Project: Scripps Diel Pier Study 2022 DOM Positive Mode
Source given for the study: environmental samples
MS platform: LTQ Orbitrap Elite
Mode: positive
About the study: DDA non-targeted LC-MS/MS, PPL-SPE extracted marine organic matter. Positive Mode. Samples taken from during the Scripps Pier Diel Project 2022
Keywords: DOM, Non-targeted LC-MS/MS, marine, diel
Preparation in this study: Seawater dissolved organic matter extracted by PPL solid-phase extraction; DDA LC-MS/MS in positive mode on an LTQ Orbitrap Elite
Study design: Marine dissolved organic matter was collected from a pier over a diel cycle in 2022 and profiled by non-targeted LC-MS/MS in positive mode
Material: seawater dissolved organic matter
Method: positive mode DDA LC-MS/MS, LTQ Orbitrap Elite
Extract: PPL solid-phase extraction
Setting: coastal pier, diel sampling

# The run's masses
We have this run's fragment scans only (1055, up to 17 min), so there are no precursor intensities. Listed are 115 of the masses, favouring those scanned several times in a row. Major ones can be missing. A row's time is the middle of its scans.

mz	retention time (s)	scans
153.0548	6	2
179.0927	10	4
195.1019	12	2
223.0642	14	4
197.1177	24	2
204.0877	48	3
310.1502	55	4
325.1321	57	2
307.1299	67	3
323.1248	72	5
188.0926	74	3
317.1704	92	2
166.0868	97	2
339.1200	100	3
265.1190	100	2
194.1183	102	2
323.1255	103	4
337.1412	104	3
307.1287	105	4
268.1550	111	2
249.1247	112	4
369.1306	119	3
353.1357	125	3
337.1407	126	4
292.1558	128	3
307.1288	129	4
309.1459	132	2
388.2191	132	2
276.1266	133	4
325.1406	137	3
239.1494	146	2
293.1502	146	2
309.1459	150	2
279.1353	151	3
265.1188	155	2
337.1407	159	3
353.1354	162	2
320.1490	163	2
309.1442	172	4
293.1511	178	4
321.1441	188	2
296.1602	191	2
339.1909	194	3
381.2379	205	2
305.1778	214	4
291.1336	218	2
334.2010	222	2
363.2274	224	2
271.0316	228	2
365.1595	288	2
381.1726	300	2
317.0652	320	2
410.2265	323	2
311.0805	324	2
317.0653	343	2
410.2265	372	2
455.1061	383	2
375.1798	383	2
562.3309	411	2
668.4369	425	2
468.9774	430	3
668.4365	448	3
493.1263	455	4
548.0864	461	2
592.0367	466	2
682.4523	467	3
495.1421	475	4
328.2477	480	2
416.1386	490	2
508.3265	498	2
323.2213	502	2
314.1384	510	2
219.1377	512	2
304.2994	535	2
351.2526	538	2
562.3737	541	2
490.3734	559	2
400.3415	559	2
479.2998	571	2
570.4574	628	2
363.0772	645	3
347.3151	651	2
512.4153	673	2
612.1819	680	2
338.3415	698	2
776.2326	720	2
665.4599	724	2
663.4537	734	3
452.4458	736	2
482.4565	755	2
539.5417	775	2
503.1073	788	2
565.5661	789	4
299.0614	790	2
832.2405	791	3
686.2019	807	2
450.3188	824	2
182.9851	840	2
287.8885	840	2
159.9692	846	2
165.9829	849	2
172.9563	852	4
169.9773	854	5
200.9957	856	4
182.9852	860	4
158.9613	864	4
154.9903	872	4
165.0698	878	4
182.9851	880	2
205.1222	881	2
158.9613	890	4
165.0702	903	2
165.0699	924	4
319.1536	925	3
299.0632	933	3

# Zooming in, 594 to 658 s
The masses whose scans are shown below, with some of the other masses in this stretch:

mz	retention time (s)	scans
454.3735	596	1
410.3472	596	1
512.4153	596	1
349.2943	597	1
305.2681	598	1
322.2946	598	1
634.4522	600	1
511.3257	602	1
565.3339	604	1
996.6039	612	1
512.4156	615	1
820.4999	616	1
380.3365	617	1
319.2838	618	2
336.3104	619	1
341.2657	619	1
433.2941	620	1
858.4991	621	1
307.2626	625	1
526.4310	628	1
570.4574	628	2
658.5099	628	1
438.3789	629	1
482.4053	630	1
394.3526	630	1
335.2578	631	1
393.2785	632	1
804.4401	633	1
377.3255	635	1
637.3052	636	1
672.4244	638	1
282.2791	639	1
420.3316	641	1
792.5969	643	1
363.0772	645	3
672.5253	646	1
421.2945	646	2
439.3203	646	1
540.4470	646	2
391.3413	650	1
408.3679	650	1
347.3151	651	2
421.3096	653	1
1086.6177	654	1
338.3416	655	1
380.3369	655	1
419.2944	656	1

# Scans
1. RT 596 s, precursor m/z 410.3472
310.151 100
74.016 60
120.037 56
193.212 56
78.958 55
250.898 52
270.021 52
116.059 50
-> Ion formula C21H48NO6+; adduct and structure open. This scan alone may not settle the call.

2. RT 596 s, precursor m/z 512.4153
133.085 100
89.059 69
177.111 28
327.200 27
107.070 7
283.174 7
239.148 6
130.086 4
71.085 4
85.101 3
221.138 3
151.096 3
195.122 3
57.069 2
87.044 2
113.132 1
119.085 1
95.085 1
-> C26H58NO8+; most likely C26H54O8 as [M+NH4]+. No structure assigned. Class: Organooxygen compounds.
Fragment ions:
  327.200: C14H31O8+
  283.174: C12H27O7+
  239.148: C10H23O6+
  177.111: C8H17O4+
  133.085: C6H13O3+
  107.070: C4H11O3+
  89.059: C4H9O2+

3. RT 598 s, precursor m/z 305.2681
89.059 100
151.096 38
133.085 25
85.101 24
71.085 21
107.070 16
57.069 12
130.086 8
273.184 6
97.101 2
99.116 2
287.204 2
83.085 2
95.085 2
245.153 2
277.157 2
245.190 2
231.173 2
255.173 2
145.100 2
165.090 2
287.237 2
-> Tentatively 2-[2-(2-undecoxyethoxy)ethoxy]ethanol, CCCCCCCCCCCOCCOCCOCCO or a related isomer (C17H36O4, [M+H]+). Class: Organooxygen compounds.
Fragment ions:
  151.096: C6H15O4+
  107.070: C4H11O3+
  85.101: C6H13+
  71.085: C5H11+
  57.069: C4H9+

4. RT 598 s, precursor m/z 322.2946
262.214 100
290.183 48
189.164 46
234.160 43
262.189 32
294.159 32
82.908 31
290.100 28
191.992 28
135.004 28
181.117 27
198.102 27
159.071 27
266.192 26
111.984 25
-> Best ion formula, uncertain: C17H40NO4+. This ion alone may not settle the call.

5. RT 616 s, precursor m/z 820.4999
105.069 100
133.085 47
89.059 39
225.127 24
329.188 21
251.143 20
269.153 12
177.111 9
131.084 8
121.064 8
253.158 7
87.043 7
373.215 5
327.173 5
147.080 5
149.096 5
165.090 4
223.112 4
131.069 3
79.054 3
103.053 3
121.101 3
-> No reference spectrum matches. No confident formula. Fragments with one fitting formula: 133.085 C6H13O3+, 121.064 C8H9O+, 105.069 C8H9+, 89.059 C4H9O2+, 87.043 C4H7O2+. Possible markers: 133.085 (polyethylene glycol unit), 89.059 (polyethylene glycol unit).

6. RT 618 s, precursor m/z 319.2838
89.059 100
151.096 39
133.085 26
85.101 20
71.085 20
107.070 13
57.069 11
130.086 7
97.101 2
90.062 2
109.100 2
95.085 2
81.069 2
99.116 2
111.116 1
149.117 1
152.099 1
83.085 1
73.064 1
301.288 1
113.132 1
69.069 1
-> [M+H]+, C18H38O4, CCCCCCCCCCCCOCCOCCOCCO, Triethylene Glycol Monododecyl Ether [level 2] The spectrum does not place double bonds or branches.
Fragment ions:
  151.096: C6H15O4+
  107.070: C4H11O3+
  99.116: C7H15+
  97.101: C7H13+
  85.101: C6H13+
  73.064: C4H9O+
  71.085: C5H11+
  57.069: C4H9+

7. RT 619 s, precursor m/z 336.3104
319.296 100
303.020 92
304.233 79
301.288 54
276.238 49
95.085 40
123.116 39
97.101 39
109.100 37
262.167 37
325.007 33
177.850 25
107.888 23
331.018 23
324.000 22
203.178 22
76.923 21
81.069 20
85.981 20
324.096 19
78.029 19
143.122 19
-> Best ion formula, uncertain: C18H42NO4+. This scan alone may not settle the call.

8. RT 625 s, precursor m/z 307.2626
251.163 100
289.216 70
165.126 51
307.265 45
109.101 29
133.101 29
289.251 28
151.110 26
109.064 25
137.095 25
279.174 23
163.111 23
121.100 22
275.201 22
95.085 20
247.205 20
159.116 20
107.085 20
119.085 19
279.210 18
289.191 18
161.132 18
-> Ion formula C20H35O2+; adduct and structure open.
Fragment ions:
  307.265: C20H35O2+ (precursor)
  289.251: C20H33O+ (loss of H2O)
  247.205: C17H27O+ (loss of C3H8O)
  165.126: C11H17O+
  163.111: C11H15O+
  161.132: C12H17+
  159.116: C12H15+
  151.110: C10H15O+
  137.095: C9H13O+
  133.101: C10H13+
  121.100: C9H13+
  119.085: C9H11+
  109.101: C8H13+
  109.064: C7H9O+
  107.085: C8H11+
  95.085: C7H11+

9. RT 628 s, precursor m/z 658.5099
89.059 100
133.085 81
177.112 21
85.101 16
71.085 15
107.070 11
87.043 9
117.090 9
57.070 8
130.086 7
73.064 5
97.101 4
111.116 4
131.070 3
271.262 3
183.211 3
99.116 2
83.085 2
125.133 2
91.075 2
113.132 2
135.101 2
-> Tentatively C13-Alcohol-10-ethoxylate, CCCCCCCCCCCCCOCCOCCOCCOCCOCCOCCOCCOCCOCCOCCO or a related isomer (C33H68O11, [M+NH4]+). Class: Organooxygen compounds.
Fragment ions:
  177.112: C8H17O4+
  133.085: C6H13O3+
  117.090: C6H13O2+
  107.070: C4H11O3+
  97.101: C7H13+
  89.059: C4H9O2+
  87.043: C4H7O2+
  85.101: C6H13+
  73.064: C4H9O+
  71.085: C5H11+
  57.070: C4H9+
Chance of each structure for C33H68O11 [M+NH4]+:
  C13-Alcohol-10-ethoxylate, CCCCCCCCCCCCCOCCOCCOCCOCCOCCOCCOCCOCCOCCOCCO, p=0.41
  CC(C)CCCCCCCCCCOCCOCCOCCOCCOCCOCCOCCOCCOCCOCCO, p=0.05
  none of these, p=0.54

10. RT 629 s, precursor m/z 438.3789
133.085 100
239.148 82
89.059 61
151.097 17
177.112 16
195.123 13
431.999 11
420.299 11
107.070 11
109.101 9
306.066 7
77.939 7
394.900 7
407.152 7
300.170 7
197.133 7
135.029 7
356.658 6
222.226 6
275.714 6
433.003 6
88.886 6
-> C23H52NO6+; most likely C23H48O6 as [M+NH4]+. No structure assigned. Class: Organooxygen compounds.
Fragment ions:
  239.148: C10H23O6+
  195.123: C8H19O5+
  151.097: C6H15O4+
  135.029: C4H7O5+
  109.101: C8H13+
  107.070: C4H11O3+
Chance of each structure for C23H48O6 [M+NH4]+:
  2-[2-[2-[2-(2-tridecoxyethoxy)ethoxy]ethoxy]ethoxy]ethanol, CCCCCCCCCCCCCOCCOCCOCCOCCOCCO, p=0.13
  CCCCCCCCCCCC(C)OCCOCCOCCOCCOCCO (in silico), p=0.08
  CCCCCCCC(CCCCC)OCCOCCOCCOCCOCCO, p=0.03
  none of these, p=0.76

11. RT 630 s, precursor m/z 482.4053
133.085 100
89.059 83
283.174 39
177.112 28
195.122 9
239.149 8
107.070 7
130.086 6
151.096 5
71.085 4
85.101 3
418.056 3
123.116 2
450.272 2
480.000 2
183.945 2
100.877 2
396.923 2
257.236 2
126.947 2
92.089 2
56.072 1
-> C25H56NO7+; most likely C25H52O7 as [M+NH4]+. No structure assigned. Class: Organooxygen compounds.
Fragment ions:
  283.174: C12H27O7+
  239.149: C10H23O6+
  195.122: C8H19O5+
  151.096: C6H15O4+
  107.070: C4H11O3+
  71.085: C5H11+
Chance of each structure for C25H52O7 [M+NH4]+:
  CCCCCCCCCCCCCOCCOCCOCCOCCOCCOCCO, p=0.19
  CCCCCCCCCCCC(C)OCCOCCOCCOCCOCCOCCO (in silico), p=0.08
  none of these, p=0.73

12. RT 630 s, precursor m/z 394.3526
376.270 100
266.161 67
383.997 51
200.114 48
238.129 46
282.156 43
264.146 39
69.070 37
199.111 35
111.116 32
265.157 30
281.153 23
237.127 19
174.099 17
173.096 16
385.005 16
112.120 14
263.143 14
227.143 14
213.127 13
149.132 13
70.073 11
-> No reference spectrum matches. No confident formula. Fragments with one fitting formula: 149.132 C11H17+, 111.116 C8H15+, 69.070 C5H9+.

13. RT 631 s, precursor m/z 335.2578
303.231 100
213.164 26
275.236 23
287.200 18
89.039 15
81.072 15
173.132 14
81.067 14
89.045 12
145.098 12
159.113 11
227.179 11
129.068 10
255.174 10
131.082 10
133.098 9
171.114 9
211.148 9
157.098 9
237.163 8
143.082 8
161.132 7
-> C21H35O3+; most likely C21H34O3 as [M+H]+. No structure assigned.
Fragment ions:
  303.231: C20H31O2+ (loss of CH4O)
  287.200: C19H27O2+
  275.236: C19H31O+ (loss of C2H4O2)
  255.174: C18H23O+
  237.163: C18H21+
  173.132: C13H17+
  161.132: C12H17+
  129.068: C10H9+
  89.039: C7H5+
Chance of each structure for C21H34O3 [M+H]+:
  COC1(OC)CCC2(C)C(CCC3C4CCC(=O)C4(C)CCC32)C1, p=0.29
  COC1(OC)CCC2C(CCC3C2CCC2(C)C(=O)C(C)CC32)C1, p=0.08
  COC1(OC)CC2CCC3C(CCC4(C)C(=O)CCC34)C2CC1C, p=0.06
  none of these, p=0.57

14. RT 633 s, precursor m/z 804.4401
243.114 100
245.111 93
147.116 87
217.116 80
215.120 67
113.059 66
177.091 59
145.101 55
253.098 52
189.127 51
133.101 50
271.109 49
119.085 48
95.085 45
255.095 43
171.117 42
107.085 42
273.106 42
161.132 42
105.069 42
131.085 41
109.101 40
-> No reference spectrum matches. No confident formula. Fragments with one fitting formula: 171.117 C13H15+, 161.132 C12H17+, 147.116 C11H15+, 145.101 C11H13+, 133.101 C10H13+, 131.085 C10H11+, 119.085 C9H11+, 113.059 C6H9O2+, 109.101 C8H13+, 107.085 C8H11+, 105.069 C8H9+, 95.085 C7H11+.

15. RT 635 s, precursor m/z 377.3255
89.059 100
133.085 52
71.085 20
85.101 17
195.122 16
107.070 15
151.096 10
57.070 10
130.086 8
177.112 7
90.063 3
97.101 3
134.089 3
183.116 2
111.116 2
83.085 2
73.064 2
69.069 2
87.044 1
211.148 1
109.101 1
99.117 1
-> Tentatively 2-[2-[2-(2-tridecoxyethoxy)ethoxy]ethoxy]ethanol, CCCCCCCCCCCCCOCCOCCOCCOCCO or a related isomer (C21H44O5, [M+H]+). Class: Organooxygen compounds.
Fragment ions:
  195.122: C8H19O5+
  151.096: C6H15O4+
  107.070: C4H11O3+
  85.101: C6H13+
  71.085: C5H11+
  57.070: C4H9+

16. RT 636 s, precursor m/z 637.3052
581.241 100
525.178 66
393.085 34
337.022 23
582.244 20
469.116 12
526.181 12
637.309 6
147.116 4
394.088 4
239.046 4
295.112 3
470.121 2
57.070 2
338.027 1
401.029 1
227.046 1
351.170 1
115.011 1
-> Best ion formula, uncertain: C33H51O8P2+.
Fragment ions:
  637.309: C33H51O8P2+ (precursor)
  581.241: C29H43O8P2+ (loss of C4H8)
  525.178: C25H35O8P2+
  469.116: C21H27O8P2+
  393.085: C15H23O8P2+
  337.022: C11H15O8P2+
  147.116: C11H15+
Chance of each structure for C33H50O8P2 [M+H]+:
  CC(C)(C)c1ccc(OP2(=O)OCC3(CO2)COP(=O)(Oc2ccc(C(C)(C)C)cc2C(C)(C)C)OC3)c(C(C)(C)C)c1, p=0.47
  none of these, p=0.53

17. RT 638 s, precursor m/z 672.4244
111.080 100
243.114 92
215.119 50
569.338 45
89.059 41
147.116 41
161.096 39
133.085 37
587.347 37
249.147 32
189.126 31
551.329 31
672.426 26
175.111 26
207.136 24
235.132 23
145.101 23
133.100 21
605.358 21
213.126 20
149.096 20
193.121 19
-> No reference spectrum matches. No confident formula. Fragments with one fitting formula: 149.096 C10H13O+, 147.116 C11H15+, 145.101 C11H13+, 133.085 C6H13O3+, 111.080 C7H11O+, 89.059 C4H9O2+. Possible markers: 133.085 (polyethylene glycol unit), 89.059 (polyethylene glycol unit).

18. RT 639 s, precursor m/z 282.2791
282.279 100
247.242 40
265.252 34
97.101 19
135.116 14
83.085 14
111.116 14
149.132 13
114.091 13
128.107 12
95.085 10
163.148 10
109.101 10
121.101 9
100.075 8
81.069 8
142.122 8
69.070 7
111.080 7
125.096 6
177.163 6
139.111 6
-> A weak lead: FA 18:1 amide, C18H35NO, [M+H]+.
Fragment ions:
  282.279: C18H36NO+ (precursor)
  265.252: C18H33O+ (loss of NH3)
  247.242: C18H31+ (loss of H2O + NH3)
  149.132: C11H17+
  142.122: C8H16NO+
  139.111: C9H15O+
  135.116: C10H15+
  128.107: C7H14NO+
  125.096: C8H13O+
  121.101: C9H13+
  114.091: C6H12NO+
  111.116: C8H15+
  111.080: C7H11O+
  109.101: C8H13+
  100.075: C5H10NO+
  97.101: C7H13+
  95.085: C7H11+
  83.085: C6H11+
  81.069: C6H9+
  69.070: C5H9+

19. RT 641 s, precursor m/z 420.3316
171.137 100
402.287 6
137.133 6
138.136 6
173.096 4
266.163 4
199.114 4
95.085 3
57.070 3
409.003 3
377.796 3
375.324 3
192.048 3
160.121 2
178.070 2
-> Tentatively Triethylene glycol bis(2-ethylhexanoate), CCCCC(CC)C(=O)OCCOCCOCCOC(=O)C(CC)CCCC or a related isomer (C22H42O6, [M+NH4]+). This scan alone may not settle the call.
Fragment ions:
  171.137: C10H19O2+
  137.133: C10H17+

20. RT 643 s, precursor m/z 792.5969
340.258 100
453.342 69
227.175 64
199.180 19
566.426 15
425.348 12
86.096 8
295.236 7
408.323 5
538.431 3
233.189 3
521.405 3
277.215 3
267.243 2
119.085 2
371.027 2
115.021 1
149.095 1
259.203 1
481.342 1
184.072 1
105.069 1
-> Best ion formula, uncertain: C42H78N7O7+.
Fragment ions:
  566.426: C30H56N5O5+
  453.342: C24H45N4O4+
  425.348: C23H45N4O3+
  340.258: C18H34N3O3+
  295.236: C17H31N2O2+
  227.175: C12H23N2O2+
  199.180: C11H23N2O+
  86.096: C5H12N+
Chance of each structure for C42H77N7O7 [M+H]+:
  CC(C)CC1NC(=O)C(CC(C)C)NC(=O)C(CC(C)C)NC(=O)C(CC(C)C)NC(=O)C(CC(C)C)NC(=O)C(CC(C)C)NC(=O)C(CC(C)C)NC1=O (in silico), p=0.14
  none of these, p=0.86

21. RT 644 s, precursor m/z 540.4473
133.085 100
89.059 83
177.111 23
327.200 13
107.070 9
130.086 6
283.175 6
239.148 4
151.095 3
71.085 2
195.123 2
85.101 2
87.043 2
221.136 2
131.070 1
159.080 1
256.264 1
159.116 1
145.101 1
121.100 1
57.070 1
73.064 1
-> Tentatively CCCCCCCCCCCCCCOCCOCCOCCOCCOCCOCCOCCO or a related isomer (C28H58O8, [M+NH4]+). Class: Organooxygen compounds.
Fragment ions:
  327.200: C14H31O8+
  283.175: C12H27O7+
  239.148: C10H23O6+
  107.070: C4H11O3+

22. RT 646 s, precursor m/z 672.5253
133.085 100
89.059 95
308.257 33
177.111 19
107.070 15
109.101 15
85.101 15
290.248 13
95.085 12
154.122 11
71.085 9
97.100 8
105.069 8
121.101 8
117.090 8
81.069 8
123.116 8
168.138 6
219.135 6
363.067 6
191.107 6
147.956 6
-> Best ion formula, uncertain: C34H74NO11+. Class: Organooxygen compounds.
Fragment ions:
  308.257: C19H34NO2+
  191.107: C12H15O2+
  177.111: C8H17O4+
  168.138: C10H18NO+
  154.122: C9H16NO+
  133.085: C6H13O3+
  123.116: C9H15+
  121.101: C9H13+
  117.090: C6H13O2+
  109.101: C8H13+
  107.070: C4H11O3+
  105.069: C8H9+
  97.100: C7H13+
  95.085: C7H11+
  89.059: C4H9O2+
  85.101: C6H13+
  81.069: C6H9+
  71.085: C5H11+

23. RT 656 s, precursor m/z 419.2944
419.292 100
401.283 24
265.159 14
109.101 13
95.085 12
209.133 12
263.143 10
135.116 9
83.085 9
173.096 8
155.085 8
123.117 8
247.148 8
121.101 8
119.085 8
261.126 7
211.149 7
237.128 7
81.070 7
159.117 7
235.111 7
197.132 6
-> Best ion formula, uncertain: C29H39O2+. This scan alone may not settle the call.
Fragment ions:
  419.292: C29H39O2+ (precursor)
  401.283: C29H37O+ (loss of H2O)
  265.159: C19H21O+
  263.143: C19H19O+
  261.126: C19H17O+
  247.148: C19H19+
  235.111: C17H15O+
  209.133: C16H17+
  197.132: C15H17+
  173.096: C12H13O+
  159.117: C12H15+
  155.085: C12H11+
  135.116: C10H15+
  123.117: C9H15+
  121.101: C9H13+
  119.085: C9H11+
  109.101: C8H13+
  95.085: C7H11+
  83.085: C6H11+
  81.070: C6H9+

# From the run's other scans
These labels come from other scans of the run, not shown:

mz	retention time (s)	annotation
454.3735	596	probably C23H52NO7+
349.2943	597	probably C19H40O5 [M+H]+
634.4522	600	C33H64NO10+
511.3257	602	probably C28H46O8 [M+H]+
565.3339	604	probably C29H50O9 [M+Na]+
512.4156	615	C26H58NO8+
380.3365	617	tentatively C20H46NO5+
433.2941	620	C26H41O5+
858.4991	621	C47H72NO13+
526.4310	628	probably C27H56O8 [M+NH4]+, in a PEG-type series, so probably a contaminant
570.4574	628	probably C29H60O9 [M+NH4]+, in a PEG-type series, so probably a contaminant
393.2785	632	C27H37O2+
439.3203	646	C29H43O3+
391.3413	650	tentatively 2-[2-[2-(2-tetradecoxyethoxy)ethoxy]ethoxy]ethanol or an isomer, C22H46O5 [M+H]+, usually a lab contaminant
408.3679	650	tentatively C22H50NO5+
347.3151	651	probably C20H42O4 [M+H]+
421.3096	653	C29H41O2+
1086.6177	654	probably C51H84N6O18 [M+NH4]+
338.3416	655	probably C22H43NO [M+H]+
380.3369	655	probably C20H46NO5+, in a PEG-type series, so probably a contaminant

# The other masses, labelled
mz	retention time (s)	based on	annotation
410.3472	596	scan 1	probably C21H48NO6+
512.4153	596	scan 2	probably C26H54O8 [M+NH4]+
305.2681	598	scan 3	tentatively 2-[2-(2-undecoxyethoxy)ethoxy]ethanol or an isomer, C17H36O4 [M+H]+, usually a lab contaminant
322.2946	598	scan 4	tentatively C17H40NO4+
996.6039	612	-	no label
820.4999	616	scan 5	no label
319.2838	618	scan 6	putatively Triethylene Glycol Monododecyl Ether or an isomer, C18H38O4 [M+H]+, usually a lab contaminant
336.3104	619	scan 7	tentatively C18H42NO4+
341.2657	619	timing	probably [M+Na]+ of the molecule that gives 319.2838 (putatively Triethylene Glycol Monododecyl Ether or an isomer), usually a lab contaminant
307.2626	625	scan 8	C20H35O2+
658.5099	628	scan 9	tentatively C13-Alcohol-10-ethoxylate or an isomer, C33H68O11 [M+NH4]+, usually a lab contaminant
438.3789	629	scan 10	probably C23H48O6 [M+NH4]+, in a PEG-type series, so probably a contaminant
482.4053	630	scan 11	probably C25H52O7 [M+NH4]+, in a PEG-type series, so probably a contaminant
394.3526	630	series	probably an ethoxylated polymer, in a series with steps of C2H4O
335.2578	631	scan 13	probably C21H34O3 [M+H]+
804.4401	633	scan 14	no label
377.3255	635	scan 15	tentatively 2-[2-[2-(2-tridecoxyethoxy)ethoxy]ethoxy]ethanol or an isomer, C21H44O5 [M+H]+, usually a lab contaminant
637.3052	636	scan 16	tentatively C33H51O8P2+
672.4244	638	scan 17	no label
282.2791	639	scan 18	tentatively FA 18:1 amide, C18H35NO [M+H]+, usually a lab contaminant
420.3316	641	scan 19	tentatively Triethylene glycol bis(2-ethylhexanoate) or an isomer, C22H42O6 [M+NH4]+, usually a lab contaminant
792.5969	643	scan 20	tentatively C42H78N7O7+
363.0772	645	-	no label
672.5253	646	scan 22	tentatively C34H74NO11+
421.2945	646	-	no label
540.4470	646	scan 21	tentatively CCCCCCCCCCCCCCOCCOCCOCCOCCOCCOCCOCCO or an isomer, C28H58O8 [M+NH4]+, usually a lab contaminant
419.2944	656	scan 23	tentatively C29H39O2+

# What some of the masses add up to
- At 618 s, 2 masses probably come from one molecule, putatively Triethylene Glycol Monododecyl Ether or an isomer (C18H38O4), usually a lab contaminant: 319.2838 [M+H]+ and 341.2657 [M+Na]+.